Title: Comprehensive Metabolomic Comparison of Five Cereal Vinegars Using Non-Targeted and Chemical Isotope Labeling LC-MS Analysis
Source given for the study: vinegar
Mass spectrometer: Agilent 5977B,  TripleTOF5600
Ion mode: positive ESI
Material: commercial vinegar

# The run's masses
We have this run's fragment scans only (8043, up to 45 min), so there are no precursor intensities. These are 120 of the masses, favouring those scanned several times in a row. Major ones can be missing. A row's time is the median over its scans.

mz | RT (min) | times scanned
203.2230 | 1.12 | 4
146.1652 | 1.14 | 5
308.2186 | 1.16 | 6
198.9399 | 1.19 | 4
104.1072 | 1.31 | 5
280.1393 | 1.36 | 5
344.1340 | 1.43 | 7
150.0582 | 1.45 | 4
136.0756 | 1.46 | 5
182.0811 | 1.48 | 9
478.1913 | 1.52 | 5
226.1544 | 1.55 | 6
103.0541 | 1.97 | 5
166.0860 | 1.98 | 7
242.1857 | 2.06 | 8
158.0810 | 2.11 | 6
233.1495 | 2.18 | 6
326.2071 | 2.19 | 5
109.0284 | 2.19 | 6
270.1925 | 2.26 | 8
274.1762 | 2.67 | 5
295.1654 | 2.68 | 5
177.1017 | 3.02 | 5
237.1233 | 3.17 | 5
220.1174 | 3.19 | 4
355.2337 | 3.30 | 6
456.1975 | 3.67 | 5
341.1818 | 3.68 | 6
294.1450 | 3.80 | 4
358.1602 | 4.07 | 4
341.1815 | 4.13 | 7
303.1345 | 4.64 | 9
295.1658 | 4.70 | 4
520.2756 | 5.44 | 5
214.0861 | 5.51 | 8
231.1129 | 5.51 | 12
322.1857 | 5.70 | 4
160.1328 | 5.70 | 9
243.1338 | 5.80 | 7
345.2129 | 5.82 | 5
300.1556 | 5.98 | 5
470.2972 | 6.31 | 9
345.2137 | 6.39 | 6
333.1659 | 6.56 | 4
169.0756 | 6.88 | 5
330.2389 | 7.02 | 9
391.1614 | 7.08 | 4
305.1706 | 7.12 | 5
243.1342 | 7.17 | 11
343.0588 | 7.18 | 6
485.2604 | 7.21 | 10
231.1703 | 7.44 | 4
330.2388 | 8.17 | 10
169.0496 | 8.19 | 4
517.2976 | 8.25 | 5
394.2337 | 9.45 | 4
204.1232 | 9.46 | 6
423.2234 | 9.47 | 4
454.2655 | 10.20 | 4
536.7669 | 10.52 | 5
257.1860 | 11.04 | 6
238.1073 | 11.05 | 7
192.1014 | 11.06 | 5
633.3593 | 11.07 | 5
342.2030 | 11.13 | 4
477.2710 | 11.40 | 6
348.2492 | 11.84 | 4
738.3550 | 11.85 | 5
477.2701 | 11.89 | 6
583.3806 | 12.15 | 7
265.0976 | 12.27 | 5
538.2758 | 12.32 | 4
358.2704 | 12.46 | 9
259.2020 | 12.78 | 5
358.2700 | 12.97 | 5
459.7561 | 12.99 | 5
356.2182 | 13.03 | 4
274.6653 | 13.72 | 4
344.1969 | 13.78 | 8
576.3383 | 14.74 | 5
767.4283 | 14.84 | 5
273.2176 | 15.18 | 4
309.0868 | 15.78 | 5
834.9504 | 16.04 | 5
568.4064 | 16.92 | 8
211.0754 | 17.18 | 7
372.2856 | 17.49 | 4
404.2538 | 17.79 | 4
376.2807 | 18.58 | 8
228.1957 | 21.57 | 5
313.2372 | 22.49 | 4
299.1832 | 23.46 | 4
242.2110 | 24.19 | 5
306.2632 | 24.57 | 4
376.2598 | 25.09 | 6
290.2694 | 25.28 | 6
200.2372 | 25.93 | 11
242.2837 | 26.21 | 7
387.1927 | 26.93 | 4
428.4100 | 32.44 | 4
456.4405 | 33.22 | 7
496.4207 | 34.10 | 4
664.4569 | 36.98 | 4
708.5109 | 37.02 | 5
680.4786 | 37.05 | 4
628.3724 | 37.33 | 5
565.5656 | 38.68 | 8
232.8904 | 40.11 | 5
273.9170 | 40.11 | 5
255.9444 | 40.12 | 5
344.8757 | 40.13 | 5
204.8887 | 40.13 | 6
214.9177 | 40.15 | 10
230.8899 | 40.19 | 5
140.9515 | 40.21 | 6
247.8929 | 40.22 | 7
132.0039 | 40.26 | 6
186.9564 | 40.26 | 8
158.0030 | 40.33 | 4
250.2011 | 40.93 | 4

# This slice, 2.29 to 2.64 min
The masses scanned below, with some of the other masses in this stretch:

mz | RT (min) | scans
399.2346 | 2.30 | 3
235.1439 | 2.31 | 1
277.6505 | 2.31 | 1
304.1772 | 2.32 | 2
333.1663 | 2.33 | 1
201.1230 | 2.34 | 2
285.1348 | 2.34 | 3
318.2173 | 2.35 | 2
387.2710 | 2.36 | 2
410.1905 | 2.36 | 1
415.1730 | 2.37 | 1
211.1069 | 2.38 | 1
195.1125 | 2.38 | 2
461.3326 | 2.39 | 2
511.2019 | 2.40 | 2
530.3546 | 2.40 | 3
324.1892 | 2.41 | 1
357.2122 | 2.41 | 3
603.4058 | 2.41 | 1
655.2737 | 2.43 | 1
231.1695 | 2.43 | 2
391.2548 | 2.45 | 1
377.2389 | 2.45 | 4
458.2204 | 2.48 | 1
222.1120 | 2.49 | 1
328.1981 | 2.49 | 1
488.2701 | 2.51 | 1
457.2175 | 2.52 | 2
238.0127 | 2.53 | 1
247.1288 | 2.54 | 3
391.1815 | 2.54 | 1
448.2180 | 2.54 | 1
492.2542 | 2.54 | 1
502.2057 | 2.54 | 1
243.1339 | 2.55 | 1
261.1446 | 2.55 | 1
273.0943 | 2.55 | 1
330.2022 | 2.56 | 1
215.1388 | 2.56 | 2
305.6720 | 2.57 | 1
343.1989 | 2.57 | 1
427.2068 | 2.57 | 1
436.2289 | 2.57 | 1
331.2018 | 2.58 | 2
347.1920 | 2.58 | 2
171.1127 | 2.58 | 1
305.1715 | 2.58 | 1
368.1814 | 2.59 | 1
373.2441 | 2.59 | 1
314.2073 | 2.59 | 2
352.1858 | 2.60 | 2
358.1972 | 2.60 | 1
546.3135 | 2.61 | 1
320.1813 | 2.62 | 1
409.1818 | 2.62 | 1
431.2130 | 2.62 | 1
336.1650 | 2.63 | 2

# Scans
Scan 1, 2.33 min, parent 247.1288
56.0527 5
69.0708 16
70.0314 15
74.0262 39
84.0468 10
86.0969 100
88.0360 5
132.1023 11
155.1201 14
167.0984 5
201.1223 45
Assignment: C10H19N2O5+; most likely C10H18N2O5 as [M+H]+. No structure assigned. Likely class: Carboxylic acids and derivatives. This scan alone may not settle the call.

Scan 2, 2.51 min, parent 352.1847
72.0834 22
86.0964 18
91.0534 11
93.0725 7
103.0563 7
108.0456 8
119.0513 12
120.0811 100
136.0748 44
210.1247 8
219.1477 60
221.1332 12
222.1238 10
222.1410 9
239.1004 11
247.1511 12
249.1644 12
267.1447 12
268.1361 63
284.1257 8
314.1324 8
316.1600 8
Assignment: Tentative composition C17H26N3O5+.

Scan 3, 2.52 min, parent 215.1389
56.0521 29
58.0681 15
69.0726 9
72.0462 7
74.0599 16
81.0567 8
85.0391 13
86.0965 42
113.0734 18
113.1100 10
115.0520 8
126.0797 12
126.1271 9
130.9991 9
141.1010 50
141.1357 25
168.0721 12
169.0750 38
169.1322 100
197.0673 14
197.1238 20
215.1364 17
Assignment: Composition C10H19N2O3+; not identified further. This scan alone may not settle the call.

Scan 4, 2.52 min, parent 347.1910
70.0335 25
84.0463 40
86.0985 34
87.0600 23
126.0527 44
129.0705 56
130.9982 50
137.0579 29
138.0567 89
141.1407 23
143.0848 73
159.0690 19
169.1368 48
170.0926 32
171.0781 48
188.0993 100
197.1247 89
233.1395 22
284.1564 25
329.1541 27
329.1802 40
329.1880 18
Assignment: Tentative composition C14H27N4O6+. This scan alone may not settle the call.

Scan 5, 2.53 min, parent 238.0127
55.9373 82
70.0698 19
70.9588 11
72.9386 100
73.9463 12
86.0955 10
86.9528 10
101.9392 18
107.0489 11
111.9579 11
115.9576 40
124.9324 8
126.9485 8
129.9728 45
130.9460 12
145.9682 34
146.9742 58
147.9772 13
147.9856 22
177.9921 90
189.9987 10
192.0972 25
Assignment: Likely inorganic or metal-containing ion.

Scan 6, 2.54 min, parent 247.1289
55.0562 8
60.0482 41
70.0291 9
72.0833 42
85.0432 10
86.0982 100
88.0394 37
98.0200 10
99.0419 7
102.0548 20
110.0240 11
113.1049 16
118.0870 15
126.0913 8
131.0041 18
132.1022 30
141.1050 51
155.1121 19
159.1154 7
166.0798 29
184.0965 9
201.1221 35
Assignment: C10H19N2O5+; most likely C10H18N2O5 as [M+H]+. No structure assigned. Much of the strong signal is not assigned to this ion.

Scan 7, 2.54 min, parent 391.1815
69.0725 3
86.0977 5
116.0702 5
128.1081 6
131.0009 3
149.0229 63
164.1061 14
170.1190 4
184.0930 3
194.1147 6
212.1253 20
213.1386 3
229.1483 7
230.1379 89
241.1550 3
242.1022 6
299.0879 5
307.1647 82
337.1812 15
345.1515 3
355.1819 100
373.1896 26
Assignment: Candidate ion formulas, none certain: C15H27N4O8+, score 0.12. Low-mass fragments fit 128.1081 C7H14NO+, 116.0702 C5H10NO2+.

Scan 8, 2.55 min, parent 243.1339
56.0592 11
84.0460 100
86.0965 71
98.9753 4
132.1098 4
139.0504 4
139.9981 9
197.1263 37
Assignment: Composition C11H19N2O4+; not identified further. This scan alone may not settle the call. Much of the strong signal is not assigned to this ion.

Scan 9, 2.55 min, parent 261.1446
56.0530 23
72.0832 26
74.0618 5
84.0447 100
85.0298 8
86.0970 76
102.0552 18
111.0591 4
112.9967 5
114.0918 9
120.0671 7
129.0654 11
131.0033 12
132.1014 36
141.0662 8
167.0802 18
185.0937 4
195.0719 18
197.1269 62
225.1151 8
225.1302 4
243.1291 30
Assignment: C11H21N2O5+; most likely C11H20N2O5 as [M+H]+. No structure assigned. Likely class: Carboxylic acids and derivatives. This scan alone may not settle the call.
Chance of each structure for C11H20N2O5 [M+H]+: glutamylisoleucine, CCC(C)C(NC(=O)C(N)CCC(=O)O)C(=O)O (9%); Glu-Leu, CC(C)CC(NC(=O)C(N)CCC(=O)O)C(=O)O (6%); none of these (85%)

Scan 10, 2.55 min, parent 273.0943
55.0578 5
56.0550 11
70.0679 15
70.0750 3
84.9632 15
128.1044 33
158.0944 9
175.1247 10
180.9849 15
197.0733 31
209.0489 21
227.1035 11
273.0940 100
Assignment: Tentative composition C10H18NaO7+. This ion alone may not settle the call. Much of the strong signal is not assigned to this ion.

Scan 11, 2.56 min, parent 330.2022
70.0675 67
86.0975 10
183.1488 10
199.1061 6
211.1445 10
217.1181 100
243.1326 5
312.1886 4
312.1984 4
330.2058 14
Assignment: Tentatively Ile-Thr-Pro, CCC(C)C(N)C(=O)NC(C(=O)N1CCCC1C(=O)O)C(C)O or a related isomer (C15H27N3O5, [M+H]+). Likely class: Carboxylic acids and derivatives. This scan alone may not settle the call.
Chance of each structure for C15H27N3O5 [M+H]+: Ile-Thr-Pro, CCC(C)C(N)C(=O)NC(C(=O)N1CCCC1C(=O)O)C(C)O (20%); Leu-Thr-Pro, CC(C)CC(N)C(=O)NC(C(=O)N1CCCC1C(=O)O)C(C)O (10%); none of these (70%)

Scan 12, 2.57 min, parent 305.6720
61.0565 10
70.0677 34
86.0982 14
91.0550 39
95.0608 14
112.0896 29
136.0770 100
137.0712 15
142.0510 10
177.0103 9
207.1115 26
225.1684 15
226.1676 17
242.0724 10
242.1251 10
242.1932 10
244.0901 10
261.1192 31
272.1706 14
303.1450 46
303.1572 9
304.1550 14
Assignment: Low-mass fragments fit 95.0608 C5H7N2+, 91.0550 C7H7+. Commonly read as 91.0550 (benzyl or tropylium), though other structures fit.

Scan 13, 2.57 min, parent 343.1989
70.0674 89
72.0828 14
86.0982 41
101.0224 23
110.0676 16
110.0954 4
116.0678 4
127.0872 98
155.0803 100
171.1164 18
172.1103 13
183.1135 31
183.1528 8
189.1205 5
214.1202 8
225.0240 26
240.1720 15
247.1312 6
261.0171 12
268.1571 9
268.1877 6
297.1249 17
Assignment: Tentative composition C15H27N4O5+. This scan alone may not settle the call.

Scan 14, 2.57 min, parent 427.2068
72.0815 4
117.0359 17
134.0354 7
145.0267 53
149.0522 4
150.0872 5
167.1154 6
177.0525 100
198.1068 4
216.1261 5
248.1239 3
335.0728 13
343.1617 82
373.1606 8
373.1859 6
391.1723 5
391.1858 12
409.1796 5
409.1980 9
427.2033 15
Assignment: Losses from the precursor: 2 H2O to 391.1858.

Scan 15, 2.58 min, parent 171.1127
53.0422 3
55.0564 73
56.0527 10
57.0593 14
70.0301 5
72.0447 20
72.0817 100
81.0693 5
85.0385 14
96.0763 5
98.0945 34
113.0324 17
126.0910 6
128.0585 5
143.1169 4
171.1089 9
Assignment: Composition C8H15N2O2+; not identified further. This scan alone may not settle the call. Much of the strong signal is not assigned to this ion.

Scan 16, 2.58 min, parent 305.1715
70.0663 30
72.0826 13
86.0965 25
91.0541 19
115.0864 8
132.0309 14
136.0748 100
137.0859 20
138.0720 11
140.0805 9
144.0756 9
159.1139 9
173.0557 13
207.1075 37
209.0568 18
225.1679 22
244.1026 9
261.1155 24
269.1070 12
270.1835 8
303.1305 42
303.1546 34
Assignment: Low-mass fragments fit 173.0557 C6H9N2O4+, 115.0864 C5H11N2O+, 91.0541 C7H7+, 86.0965 C5H12N+. Commonly read as 91.0541 (benzyl or tropylium), 86.0965 (leucine or isoleucine immonium), though other structures fit.

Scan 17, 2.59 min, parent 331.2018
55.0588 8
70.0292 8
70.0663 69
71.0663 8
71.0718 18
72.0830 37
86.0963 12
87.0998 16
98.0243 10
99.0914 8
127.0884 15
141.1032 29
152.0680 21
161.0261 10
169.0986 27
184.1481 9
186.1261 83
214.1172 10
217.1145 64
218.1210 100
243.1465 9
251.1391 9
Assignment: Low-mass fragments fit 141.1032 C7H13N2O+, 99.0914 C5H11N2+, 98.0243 C4H4NO2+, 86.0963 C5H12N+, 70.0292 C3H4NO+.

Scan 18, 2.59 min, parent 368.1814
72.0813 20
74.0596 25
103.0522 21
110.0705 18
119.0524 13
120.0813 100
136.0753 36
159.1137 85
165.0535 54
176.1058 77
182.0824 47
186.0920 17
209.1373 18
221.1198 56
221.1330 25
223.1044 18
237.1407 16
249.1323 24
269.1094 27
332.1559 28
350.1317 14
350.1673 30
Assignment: C17H26N3O6+; most likely C17H25N3O6 as [M+H]+. No structure assigned.
Chance of each structure for C17H25N3O6 [M+H]+: Val-Ser-Tyr, CC(C)C(N)C(=O)NC(CO)C(=O)NC(Cc1ccc(O)cc1)C(=O)O (20%); Ser-Val-Tyr, CC(C)C(NC(=O)C(N)CO)C(=O)NC(Cc1ccc(O)cc1)C(=O)O (19%); none of these (61%)

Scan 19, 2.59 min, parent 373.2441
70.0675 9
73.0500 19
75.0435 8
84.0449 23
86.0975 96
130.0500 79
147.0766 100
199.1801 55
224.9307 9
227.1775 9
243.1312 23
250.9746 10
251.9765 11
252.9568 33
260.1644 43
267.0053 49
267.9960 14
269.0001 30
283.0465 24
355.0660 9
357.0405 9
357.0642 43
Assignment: C17H33N4O5+; most likely C17H32N4O5 as [M+H]+. No structure assigned.
Chance of each structure for C17H32N4O5 [M+H]+: Ile-Ile-Gln, CCC(C)C(N)C(=O)NC(C(=O)NC(CCC(N)=O)C(=O)O)C(C)CC (18%); Ile-Leu-Gln, CCC(C)C(N)C(=O)NC(CC(C)C)C(=O)NC(CCC(N)=O)C(=O)O (14%); Leu-Ile-Gln, CCC(C)C(NC(=O)C(N)CC(C)C)C(=O)NC(CCC(N)=O)C(=O)O (10%); Leu-Leu-Gln, CC(C)CC(N)C(=O)NC(CC(C)C)C(=O)NC(CCC(N)=O)C(=O)O (10%); none of these (48%)

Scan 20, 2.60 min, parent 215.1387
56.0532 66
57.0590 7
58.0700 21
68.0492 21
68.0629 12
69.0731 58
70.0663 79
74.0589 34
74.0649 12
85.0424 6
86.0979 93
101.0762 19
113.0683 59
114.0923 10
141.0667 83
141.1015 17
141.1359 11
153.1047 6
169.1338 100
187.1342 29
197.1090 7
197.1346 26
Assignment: Peaks explained: 169.1338 C9H17N2O+, 141.0667 C6H9N2O2+, 114.0923 C6H12NO+, 68.0492 C4H6N+. Composition C10H19N2O3+; not identified further. Possibly formed in the source.

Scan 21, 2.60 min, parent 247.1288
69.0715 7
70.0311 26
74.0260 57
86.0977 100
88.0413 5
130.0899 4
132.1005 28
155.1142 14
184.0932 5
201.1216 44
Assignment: Composition C10H19N2O5+; not identified further. This scan alone may not settle the call.

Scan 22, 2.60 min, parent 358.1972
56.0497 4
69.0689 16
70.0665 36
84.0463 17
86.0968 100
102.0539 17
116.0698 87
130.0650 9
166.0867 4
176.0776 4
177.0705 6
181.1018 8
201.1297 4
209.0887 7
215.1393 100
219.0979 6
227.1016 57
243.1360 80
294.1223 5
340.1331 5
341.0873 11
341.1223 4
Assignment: Tentatively Ile-Glu-Pro, CCC(C)C(N)C(=O)NC(CCC(=O)O)C(=O)N1CCCC1C(=O)O or a related isomer (C16H27N3O6, [M+H]+). Likely class: Carboxylic acids and derivatives.
Chance of each structure for C16H27N3O6 [M+H]+: Ile-Glu-Pro, CCC(C)C(N)C(=O)NC(CCC(=O)O)C(=O)N1CCCC1C(=O)O (26%); Leu-Glu-Pro, CC(C)CC(N)C(=O)NC(CCC(=O)O)C(=O)N1CCCC1C(=O)O (8%); none of these (66%)

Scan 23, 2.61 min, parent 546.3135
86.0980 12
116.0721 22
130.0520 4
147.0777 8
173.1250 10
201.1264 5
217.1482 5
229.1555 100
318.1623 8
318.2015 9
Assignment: Tentative composition C24H44N5O9+. The call may need more than this one scan.

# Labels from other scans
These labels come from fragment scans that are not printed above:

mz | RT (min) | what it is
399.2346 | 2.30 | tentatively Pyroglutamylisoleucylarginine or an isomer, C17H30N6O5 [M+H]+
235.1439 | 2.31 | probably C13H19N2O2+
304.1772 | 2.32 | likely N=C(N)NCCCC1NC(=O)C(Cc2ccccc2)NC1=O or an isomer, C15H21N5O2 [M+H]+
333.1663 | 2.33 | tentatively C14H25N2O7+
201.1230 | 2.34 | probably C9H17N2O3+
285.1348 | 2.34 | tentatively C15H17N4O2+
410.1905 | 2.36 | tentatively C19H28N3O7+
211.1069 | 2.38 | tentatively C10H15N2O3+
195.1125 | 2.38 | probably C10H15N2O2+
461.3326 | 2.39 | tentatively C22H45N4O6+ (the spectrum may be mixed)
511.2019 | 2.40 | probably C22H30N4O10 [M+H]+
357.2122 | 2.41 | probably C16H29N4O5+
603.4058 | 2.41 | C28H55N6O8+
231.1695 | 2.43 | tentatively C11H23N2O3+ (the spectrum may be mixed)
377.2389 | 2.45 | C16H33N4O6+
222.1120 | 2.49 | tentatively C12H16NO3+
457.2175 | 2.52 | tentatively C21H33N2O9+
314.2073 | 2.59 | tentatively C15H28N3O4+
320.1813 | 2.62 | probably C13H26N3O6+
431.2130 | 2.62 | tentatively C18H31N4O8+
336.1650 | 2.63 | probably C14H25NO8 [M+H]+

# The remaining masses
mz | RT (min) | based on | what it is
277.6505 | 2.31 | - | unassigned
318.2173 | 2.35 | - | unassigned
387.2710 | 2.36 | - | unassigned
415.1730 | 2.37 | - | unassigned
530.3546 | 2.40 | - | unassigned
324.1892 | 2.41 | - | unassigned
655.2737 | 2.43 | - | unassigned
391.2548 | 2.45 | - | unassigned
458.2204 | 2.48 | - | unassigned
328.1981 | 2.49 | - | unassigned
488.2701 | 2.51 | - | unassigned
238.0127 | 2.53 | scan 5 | probably an inorganic or metal-containing ion
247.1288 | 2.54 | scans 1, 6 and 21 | probably C10H18N2O5 [M+H]+
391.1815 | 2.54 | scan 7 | unassigned
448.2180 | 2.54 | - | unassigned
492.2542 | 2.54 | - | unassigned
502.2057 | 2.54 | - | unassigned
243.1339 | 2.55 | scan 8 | probably C11H19N2O4+ (the spectrum may be mixed)
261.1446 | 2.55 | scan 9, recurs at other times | probably C11H20N2O5 [M+H]+ (perhaps background, or a peak's tail)
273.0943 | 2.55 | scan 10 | tentatively C10H18NaO7+ (the spectrum may be mixed)
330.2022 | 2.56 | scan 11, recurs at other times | tentatively Ile-Thr-Pro or an isomer, C15H27N3O5 [M+H]+ (perhaps background, or a peak's tail)
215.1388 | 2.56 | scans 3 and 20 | probably C10H19N2O3+
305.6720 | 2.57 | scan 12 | unassigned
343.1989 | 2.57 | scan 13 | tentatively C15H27N4O5+
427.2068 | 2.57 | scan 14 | unassigned
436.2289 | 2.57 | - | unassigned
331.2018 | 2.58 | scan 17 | unassigned
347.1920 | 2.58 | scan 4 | tentatively C14H27N4O6+
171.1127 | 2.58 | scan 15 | probably C8H15N2O2+ (the spectrum may be mixed)
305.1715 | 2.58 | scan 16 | unassigned
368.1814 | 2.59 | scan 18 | probably C17H25N3O6 [M+H]+
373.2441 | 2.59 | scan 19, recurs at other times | probably C17H32N4O5 [M+H]+ (perhaps background, or a peak's tail)
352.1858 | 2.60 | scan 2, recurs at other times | tentatively C17H26N3O5+ (perhaps background, or a peak's tail)
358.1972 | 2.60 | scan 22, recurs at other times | tentatively Ile-Glu-Pro or an isomer, C16H27N3O6 [M+H]+ (perhaps background, or a peak's tail)
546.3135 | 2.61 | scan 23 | tentatively C24H44N5O9+
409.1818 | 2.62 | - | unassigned